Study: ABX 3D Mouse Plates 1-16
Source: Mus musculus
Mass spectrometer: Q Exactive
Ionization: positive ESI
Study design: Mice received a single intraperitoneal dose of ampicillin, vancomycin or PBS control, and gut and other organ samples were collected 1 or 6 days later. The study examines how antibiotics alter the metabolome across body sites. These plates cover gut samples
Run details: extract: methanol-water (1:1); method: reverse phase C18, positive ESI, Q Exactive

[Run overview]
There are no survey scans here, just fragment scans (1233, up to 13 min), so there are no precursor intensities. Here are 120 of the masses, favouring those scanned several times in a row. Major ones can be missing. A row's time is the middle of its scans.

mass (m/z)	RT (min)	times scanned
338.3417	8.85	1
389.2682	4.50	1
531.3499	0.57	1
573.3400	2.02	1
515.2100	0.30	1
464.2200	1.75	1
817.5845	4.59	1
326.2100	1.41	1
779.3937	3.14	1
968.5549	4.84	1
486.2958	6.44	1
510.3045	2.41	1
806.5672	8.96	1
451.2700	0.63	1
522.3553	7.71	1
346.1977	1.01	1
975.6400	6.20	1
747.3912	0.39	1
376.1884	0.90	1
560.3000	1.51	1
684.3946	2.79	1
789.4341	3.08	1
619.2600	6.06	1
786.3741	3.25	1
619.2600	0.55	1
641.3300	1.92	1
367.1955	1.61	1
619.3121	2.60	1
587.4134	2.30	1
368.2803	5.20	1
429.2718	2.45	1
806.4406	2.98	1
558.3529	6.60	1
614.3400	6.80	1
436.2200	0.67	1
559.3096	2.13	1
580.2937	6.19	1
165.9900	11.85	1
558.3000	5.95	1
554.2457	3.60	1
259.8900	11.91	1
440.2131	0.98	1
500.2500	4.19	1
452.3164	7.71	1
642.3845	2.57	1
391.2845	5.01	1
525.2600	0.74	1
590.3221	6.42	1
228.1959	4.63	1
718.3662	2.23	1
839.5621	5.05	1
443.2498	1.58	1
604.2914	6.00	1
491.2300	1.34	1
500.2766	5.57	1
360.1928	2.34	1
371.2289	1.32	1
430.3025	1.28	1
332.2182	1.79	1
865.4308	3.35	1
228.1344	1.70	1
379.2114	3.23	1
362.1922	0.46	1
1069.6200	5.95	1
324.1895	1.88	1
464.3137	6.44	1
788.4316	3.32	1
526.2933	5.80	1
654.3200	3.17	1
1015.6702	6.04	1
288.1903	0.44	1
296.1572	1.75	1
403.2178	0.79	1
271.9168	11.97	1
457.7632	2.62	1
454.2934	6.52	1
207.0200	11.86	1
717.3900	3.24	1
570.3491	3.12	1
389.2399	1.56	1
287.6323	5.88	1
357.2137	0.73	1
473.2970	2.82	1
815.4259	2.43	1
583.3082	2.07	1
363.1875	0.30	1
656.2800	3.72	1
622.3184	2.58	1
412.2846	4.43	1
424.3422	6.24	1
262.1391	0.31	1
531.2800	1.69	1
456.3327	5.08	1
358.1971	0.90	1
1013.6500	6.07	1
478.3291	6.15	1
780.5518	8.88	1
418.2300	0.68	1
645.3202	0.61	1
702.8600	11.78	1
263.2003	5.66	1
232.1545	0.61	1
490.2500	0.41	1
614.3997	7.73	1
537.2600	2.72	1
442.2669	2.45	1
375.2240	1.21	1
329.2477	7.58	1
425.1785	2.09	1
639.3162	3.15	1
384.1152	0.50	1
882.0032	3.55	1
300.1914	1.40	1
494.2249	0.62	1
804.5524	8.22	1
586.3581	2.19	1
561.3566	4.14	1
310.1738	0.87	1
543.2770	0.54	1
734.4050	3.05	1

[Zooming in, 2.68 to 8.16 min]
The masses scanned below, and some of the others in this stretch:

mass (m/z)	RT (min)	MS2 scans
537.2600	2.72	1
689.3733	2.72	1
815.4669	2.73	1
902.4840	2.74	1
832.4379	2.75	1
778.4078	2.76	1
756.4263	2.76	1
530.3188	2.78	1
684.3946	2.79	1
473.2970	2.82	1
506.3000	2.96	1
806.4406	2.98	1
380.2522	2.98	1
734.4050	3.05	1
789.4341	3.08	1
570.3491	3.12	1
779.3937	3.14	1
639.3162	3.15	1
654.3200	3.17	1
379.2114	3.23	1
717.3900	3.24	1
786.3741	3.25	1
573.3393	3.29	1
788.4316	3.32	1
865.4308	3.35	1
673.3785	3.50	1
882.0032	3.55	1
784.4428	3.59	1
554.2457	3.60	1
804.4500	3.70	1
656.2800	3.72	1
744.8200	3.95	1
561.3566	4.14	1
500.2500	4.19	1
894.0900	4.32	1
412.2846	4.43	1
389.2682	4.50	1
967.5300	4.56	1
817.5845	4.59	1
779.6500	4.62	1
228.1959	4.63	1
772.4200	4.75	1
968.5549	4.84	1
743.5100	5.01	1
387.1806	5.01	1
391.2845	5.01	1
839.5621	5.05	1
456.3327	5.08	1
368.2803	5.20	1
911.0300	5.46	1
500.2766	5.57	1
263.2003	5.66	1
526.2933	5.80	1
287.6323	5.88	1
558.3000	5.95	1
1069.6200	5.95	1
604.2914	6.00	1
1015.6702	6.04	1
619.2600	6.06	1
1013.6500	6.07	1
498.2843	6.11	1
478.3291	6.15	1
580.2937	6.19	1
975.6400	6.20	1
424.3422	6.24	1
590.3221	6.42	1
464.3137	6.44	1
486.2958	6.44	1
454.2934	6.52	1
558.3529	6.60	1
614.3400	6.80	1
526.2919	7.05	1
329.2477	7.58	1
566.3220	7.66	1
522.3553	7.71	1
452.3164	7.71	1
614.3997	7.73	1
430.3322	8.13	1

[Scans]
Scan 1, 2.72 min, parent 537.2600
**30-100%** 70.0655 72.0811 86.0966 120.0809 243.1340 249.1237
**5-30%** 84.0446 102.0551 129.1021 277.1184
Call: Tentative formulas, best first: C30H37N2O7+ 0.33. Small ions: 120.0809 C8H10N+, 102.0551 C4H8NO2+, 86.0966 C5H12N+, 84.0446 C4H6NO+, 72.0811 C4H10N+, 70.0655 C4H8N+. Commonly read as 120.0809 (phenylalanine immonium), 86.0966 (leucine or isoleucine immonium), 84.0446 (glutamate or glutamine fragment), though other structures fit.

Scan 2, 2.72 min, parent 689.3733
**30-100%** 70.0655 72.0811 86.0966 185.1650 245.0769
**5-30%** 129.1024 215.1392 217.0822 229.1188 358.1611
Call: Tentative composition C30H53N6O12+.
Annotated peaks:
358.1611: C15H24N3O7+
245.0769: C9H13N2O6+
217.0822: C8H13N2O5+
215.1392: C10H19N2O3+
185.1650: C10H21N2O+
86.0966: C5H12N+
72.0811: C4H10N+
70.0655: C4H8N+

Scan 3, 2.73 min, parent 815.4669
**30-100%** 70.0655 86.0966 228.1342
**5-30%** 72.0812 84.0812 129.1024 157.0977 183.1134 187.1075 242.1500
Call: Small ions: 157.0977 C7H13N2O2+, 86.0966 C5H12N+, 84.0812 C5H10N+, 72.0812 C4H10N+, 70.0655 C4H8N+. Commonly read as 86.0966 (leucine or isoleucine immonium), 70.0655 (proline immonium), though other structures fit.

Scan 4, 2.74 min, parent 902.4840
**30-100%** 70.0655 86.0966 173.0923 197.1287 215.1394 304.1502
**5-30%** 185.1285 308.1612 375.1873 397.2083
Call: Tentative composition C39H68N9O15+.
Annotated peaks:
304.1502: C12H22N3O6+
215.1394: C10H19N2O3+
197.1287: C10H17N2O2+
185.1285: C9H17N2O2+
173.0923: C7H13N2O3+
86.0966: C5H12N+
70.0655: C4H8N+

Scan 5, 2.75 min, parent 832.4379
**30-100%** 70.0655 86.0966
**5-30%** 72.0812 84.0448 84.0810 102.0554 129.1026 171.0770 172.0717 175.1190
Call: Small ions: 172.0717 C6H10N3O3+, 171.0770 C7H11N2O3+, 102.0554 C4H8NO2+, 86.0966 C5H12N+, 84.0810 C5H10N+, 84.0448 C4H6NO+, 72.0812 C4H10N+, 70.0655 C4H8N+. Commonly read as 86.0966 (leucine or isoleucine immonium), 70.0655 (proline immonium), though other structures fit.

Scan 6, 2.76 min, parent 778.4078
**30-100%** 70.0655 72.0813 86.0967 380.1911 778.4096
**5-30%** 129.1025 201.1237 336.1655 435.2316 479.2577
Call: Small ions: 86.0967 C5H12N+, 72.0813 C4H10N+, 70.0655 C4H8N+. Commonly read as 86.0967 (leucine or isoleucine immonium), 70.0655 (proline immonium), though other structures fit.

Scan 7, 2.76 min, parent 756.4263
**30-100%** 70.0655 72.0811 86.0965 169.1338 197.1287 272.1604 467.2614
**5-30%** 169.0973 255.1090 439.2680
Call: Small ions: 169.1338 C9H17N2O+, 169.0973 C8H13N2O2+, 86.0965 C5H12N+, 72.0811 C4H10N+, 70.0655 C4H8N+. Commonly read as 86.0965 (leucine or isoleucine immonium), 70.0655 (proline immonium), though other structures fit.

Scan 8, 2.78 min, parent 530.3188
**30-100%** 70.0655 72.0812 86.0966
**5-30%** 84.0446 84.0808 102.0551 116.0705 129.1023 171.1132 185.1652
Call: Ion C24H44N5O8+, likely [M+H]+ of C24H43N5O8; structure open. Class: Carboxylic acids and derivatives. This scan alone may not settle the call.
Annotated peaks:
185.1652: C10H21N2O+
171.1132: C8H15N2O2+
116.0705: C5H10NO2+
102.0551: C4H8NO2+
86.0966: C5H12N+
84.0808: C5H10N+
84.0446: C4H6NO+
72.0812: C4H10N+
70.0655: C4H8N+

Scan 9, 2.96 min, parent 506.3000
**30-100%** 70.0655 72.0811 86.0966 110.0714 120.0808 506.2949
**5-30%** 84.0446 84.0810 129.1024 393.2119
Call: Tentative composition C25H40N5O6+. This scan alone may not settle the call.
Annotated peaks:
506.2949: precursor
393.2119: C19H29N4O5+
120.0808: C8H10N+
110.0714: C5H8N3+
86.0966: C5H12N+
84.0810: C5H10N+
84.0446: C4H6NO+
72.0811: C4H10N+
70.0655: C4H8N+

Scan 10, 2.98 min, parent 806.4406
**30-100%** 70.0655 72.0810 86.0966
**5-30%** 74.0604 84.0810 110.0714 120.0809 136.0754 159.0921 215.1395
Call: Small ions: 159.0921 C10H11N2+, 120.0809 C8H10N+, 110.0714 C5H8N3+, 86.0966 C5H12N+, 84.0810 C5H10N+, 74.0604 C3H8NO+, 72.0810 C4H10N+, 70.0655 C4H8N+. Commonly read as 120.0809 (phenylalanine immonium), 110.0714 (histidine immonium), 86.0966 (leucine or isoleucine immonium), though other structures fit.

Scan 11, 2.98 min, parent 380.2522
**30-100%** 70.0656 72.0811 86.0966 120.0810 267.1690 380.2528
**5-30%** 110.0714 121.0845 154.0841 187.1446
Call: Ion C18H35N3NaO4+, likely [M+Na]+ of C18H35N3O4; structure open.
Annotated peaks:
380.2528: precursor
267.1690: C12H24N2NaO3+
187.1446: C9H19N2O2+
154.0841: C6H13NNaO2+
120.0810: C8H10N+
110.0714: C5H8N3+
86.0966: C5H12N+
72.0811: C4H10N+
70.0656: C4H8N+

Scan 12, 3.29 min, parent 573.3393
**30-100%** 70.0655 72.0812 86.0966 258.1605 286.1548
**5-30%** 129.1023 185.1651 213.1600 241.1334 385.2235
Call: Small ions: 86.0966 C5H12N+, 72.0812 C4H10N+, 70.0655 C4H8N+. Commonly read as 86.0966 (leucine or isoleucine immonium), 70.0655 (proline immonium), though other structures fit.

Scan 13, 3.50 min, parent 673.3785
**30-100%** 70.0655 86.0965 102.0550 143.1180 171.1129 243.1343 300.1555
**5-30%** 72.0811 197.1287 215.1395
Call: Tentative composition C30H53N6O11+.
Annotated peaks:
300.1555: C13H22N3O5+
243.1343: C11H19N2O4+
215.1395: C10H19N2O3+
197.1287: C10H17N2O2+
171.1129: C8H15N2O2+
143.1180: C7H15N2O+
102.0550: C4H8NO2+
86.0965: C5H12N+
72.0811: C4H10N+
70.0655: C4H8N+

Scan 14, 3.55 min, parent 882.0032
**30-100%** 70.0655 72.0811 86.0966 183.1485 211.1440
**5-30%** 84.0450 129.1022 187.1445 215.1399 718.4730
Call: Small ions: 86.0966 C5H12N+, 84.0450 C4H6NO+, 72.0811 C4H10N+, 70.0655 C4H8N+. Commonly read as 86.0966 (leucine or isoleucine immonium), 70.0655 (proline immonium), though other structures fit.

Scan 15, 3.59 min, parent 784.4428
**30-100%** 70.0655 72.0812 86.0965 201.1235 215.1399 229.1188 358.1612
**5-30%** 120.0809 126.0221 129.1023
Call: Small ions: 120.0809 C8H10N+, 86.0965 C5H12N+, 72.0812 C4H10N+, 70.0655 C4H8N+. Commonly read as 120.0809 (phenylalanine immonium), 86.0965 (leucine or isoleucine immonium), 70.0655 (proline immonium), though other structures fit.

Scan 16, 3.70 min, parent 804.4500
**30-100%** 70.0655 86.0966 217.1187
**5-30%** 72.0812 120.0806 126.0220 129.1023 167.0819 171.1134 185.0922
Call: Small ions: 171.1134 C8H15N2O2+, 167.0819 C8H11N2O2+, 120.0806 C8H10N+, 86.0966 C5H12N+, 72.0812 C4H10N+, 70.0655 C4H8N+. Commonly read as 120.0806 (phenylalanine immonium), 86.0966 (leucine or isoleucine immonium), 70.0655 (proline immonium), though other structures fit.

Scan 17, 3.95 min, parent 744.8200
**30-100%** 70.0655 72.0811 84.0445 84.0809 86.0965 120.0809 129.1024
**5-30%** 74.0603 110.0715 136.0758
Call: Small ions: 136.0758 C8H10NO+, 120.0809 C8H10N+, 110.0715 C5H8N3+, 86.0965 C5H12N+, 84.0809 C5H10N+, 84.0445 C4H6NO+, 74.0603 C3H8NO+, 72.0811 C4H10N+, 70.0655 C4H8N+. Commonly read as 136.0758 (tyrosine immonium), 120.0809 (phenylalanine immonium), 110.0715 (histidine immonium), though other structures fit.

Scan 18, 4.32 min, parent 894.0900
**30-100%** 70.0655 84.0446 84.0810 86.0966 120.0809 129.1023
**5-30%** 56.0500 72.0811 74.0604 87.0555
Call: Small ions: 120.0809 C8H10N+, 87.0555 C3H7N2O+, 86.0966 C5H12N+, 84.0810 C5H10N+, 84.0446 C4H6NO+, 74.0604 C3H8NO+, 72.0811 C4H10N+, 70.0655 C4H8N+, 56.0500 C3H6N+. Commonly read as 120.0809 (phenylalanine immonium), 86.0966 (leucine or isoleucine immonium), 84.0810 (lysine or pipecolate immonium), though other structures fit.

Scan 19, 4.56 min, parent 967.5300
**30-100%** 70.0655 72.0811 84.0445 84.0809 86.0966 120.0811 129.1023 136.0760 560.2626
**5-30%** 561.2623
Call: Small ions: 136.0760 C8H10NO+, 120.0811 C8H10N+, 86.0966 C5H12N+, 84.0809 C5H10N+, 84.0445 C4H6NO+, 72.0811 C4H10N+, 70.0655 C4H8N+. Commonly read as 136.0760 (tyrosine immonium), 120.0811 (phenylalanine immonium), 86.0966 (leucine or isoleucine immonium), though other structures fit.

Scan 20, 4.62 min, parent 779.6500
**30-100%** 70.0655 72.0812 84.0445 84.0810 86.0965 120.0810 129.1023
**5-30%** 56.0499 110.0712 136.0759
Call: Small ions: 136.0759 C8H10NO+, 120.0810 C8H10N+, 110.0712 C5H8N3+, 86.0965 C5H12N+, 84.0810 C5H10N+, 84.0445 C4H6NO+, 72.0812 C4H10N+, 70.0655 C4H8N+, 56.0499 C3H6N+. Commonly read as 136.0759 (tyrosine immonium), 120.0810 (phenylalanine immonium), 110.0712 (histidine immonium), though other structures fit.

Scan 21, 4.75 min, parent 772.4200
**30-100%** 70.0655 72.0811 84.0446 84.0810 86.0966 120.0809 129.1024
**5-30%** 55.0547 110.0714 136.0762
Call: Small ions: 136.0762 C8H10NO+, 120.0809 C8H10N+, 110.0714 C5H8N3+, 86.0966 C5H12N+, 84.0810 C5H10N+, 84.0446 C4H6NO+, 72.0811 C4H10N+, 70.0655 C4H8N+, 55.0547 C4H7+. Commonly read as 136.0762 (tyrosine immonium), 120.0809 (phenylalanine immonium), 110.0714 (histidine immonium), though other structures fit.

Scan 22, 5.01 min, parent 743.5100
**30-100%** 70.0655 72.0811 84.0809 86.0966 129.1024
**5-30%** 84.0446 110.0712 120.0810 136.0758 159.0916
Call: Small ions: 159.0916 C10H11N2+, 136.0758 C8H10NO+, 120.0810 C8H10N+, 110.0712 C5H8N3+, 86.0966 C5H12N+, 84.0809 C5H10N+, 84.0446 C4H6NO+, 72.0811 C4H10N+, 70.0655 C4H8N+. Commonly read as 136.0758 (tyrosine immonium), 120.0810 (phenylalanine immonium), 110.0712 (histidine immonium), though other structures fit.

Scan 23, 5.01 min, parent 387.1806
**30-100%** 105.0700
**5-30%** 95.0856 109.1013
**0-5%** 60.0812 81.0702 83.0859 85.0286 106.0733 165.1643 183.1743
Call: Tentative composition C22H27O6+.
Annotated peaks:
109.1013: C8H13+
105.0700: C8H9+
95.0856: C7H11+

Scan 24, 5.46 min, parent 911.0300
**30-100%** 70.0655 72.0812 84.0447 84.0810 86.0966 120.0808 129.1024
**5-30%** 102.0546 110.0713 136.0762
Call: Small ions: 136.0762 C8H10NO+, 120.0808 C8H10N+, 110.0713 C5H8N3+, 102.0546 C4H8NO2+, 86.0966 C5H12N+, 84.0810 C5H10N+, 84.0447 C4H6NO+, 72.0812 C4H10N+, 70.0655 C4H8N+. Commonly read as 136.0762 (tyrosine immonium), 120.0808 (phenylalanine immonium), 86.0966 (leucine or isoleucine immonium), though other structures fit.

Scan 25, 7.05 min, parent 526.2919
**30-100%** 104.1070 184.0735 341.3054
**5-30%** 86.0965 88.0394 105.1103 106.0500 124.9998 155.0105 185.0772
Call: Tentative composition C27H45NO7P+. This scan alone may not settle the call.
Annotated peaks:
341.3054: C21H41O3+
184.0735: C5H15NO4P+
155.0105: C3H8O5P+
124.9998: C2H6O4P+
106.0500: C3H8NO3+
104.1070: C5H14NO+
88.0394: C3H6NO2+
86.0965: C5H12N+

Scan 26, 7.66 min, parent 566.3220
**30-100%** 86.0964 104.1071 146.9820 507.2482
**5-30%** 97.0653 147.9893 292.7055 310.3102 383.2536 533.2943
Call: Likely the lipid LPC 20:4 (C28H50NO7P, [M+Na]+).
Annotated peaks:
507.2482: C25H41NaO7P+
310.3102: C20H40NO+
146.9820: C2H5NaO4P+
104.1071: C5H14NO+
97.0653: C6H9O+
86.0964: C5H12N+

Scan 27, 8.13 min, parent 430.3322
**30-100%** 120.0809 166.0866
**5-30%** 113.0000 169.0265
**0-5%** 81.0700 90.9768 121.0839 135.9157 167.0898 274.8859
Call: Ion C27H44NO3+, likely [M+H]+ of C27H43NO3; structure open. Class: Carboxylic acids and derivatives. This scan alone may not settle the call.
Annotated peaks:
166.0866: C9H12NO2+
120.0809: C8H10N+

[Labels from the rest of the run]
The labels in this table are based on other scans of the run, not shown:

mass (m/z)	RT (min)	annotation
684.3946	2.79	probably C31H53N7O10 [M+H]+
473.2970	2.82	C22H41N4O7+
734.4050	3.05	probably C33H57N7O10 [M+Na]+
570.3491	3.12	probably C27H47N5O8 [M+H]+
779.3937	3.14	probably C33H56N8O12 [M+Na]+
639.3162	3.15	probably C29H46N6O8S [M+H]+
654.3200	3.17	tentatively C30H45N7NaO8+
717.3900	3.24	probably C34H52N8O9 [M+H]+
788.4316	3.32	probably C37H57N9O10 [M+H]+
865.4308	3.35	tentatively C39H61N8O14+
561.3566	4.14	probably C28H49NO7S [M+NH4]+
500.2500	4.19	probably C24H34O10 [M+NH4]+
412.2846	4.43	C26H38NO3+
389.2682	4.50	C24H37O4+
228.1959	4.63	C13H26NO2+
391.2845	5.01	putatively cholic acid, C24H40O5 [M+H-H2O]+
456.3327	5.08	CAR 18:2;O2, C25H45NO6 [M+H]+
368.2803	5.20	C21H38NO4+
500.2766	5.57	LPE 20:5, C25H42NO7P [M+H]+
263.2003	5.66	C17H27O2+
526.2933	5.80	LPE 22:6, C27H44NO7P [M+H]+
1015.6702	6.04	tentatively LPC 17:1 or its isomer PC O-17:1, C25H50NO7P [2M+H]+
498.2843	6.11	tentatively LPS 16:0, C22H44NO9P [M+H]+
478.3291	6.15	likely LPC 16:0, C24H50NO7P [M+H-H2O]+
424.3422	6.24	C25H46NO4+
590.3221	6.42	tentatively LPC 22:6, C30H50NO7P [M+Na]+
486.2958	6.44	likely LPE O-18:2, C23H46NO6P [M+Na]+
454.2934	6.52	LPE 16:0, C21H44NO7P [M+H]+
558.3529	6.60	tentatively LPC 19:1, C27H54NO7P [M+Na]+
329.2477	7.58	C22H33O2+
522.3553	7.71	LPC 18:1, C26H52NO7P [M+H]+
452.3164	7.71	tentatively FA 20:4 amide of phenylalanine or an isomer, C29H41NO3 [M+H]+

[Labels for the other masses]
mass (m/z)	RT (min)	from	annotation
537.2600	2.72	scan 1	unassigned
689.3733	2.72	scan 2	tentatively C30H53N6O12+
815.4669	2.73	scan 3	unassigned
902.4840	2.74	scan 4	tentatively C39H68N9O15+
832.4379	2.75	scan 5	unassigned
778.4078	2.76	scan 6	unassigned
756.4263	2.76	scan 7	unassigned
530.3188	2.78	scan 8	probably C24H43N5O8 [M+H]+
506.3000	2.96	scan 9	tentatively C25H40N5O6+
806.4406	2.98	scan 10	unassigned
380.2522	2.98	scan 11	probably C18H35N3O4 [M+Na]+
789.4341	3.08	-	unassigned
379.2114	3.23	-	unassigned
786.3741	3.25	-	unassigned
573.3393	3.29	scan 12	unassigned
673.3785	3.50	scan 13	tentatively C30H53N6O11+
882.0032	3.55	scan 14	unassigned
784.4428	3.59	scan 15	unassigned
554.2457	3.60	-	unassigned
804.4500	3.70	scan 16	unassigned
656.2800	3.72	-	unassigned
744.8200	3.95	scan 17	unassigned
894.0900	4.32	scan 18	unassigned
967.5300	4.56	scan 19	unassigned
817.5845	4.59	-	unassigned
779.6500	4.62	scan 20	unassigned
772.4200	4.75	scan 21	unassigned
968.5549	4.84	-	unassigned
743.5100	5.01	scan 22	unassigned
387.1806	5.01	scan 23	tentatively C22H27O6+
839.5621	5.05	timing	probably [2M+Na]+ of the molecule that gives 391.2845 (putatively cholic acid)
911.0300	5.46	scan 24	unassigned
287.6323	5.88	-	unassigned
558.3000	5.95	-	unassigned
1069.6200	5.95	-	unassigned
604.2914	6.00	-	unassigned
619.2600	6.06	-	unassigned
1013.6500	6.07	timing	probably [2M+Na]+ of the molecule that gives 478.3291 (likely LPC 16:0)
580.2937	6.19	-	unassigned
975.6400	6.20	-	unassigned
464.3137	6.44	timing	probably [M+H]+ of the molecule that gives 486.2958 (likely LPE O-18:2)
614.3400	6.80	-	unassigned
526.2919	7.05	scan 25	tentatively C27H45NO7P+
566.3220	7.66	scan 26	likely LPC 20:4, C28H50NO7P [M+Na]+
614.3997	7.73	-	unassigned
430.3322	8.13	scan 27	probably C27H43NO3 [M+H]+

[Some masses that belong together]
- At 5.01 min, 2 masses probably come from one molecule, putatively cholic acid (C24H40O5): 391.2845 [M+H-H2O]+ and 839.5621 [2M+Na]+.
- At 6.15 min, 2 masses probably come from one molecule, likely LPC 16:0 (C24H50NO7P): 478.3291 [M+H-H2O]+ and 1013.6500 [2M+Na]+.
- At 6.44 min, 2 masses probably come from one molecule, likely LPE O-18:2 (C23H46NO6P): 486.2958 [M+Na]+ and 464.3137 [M+H]+.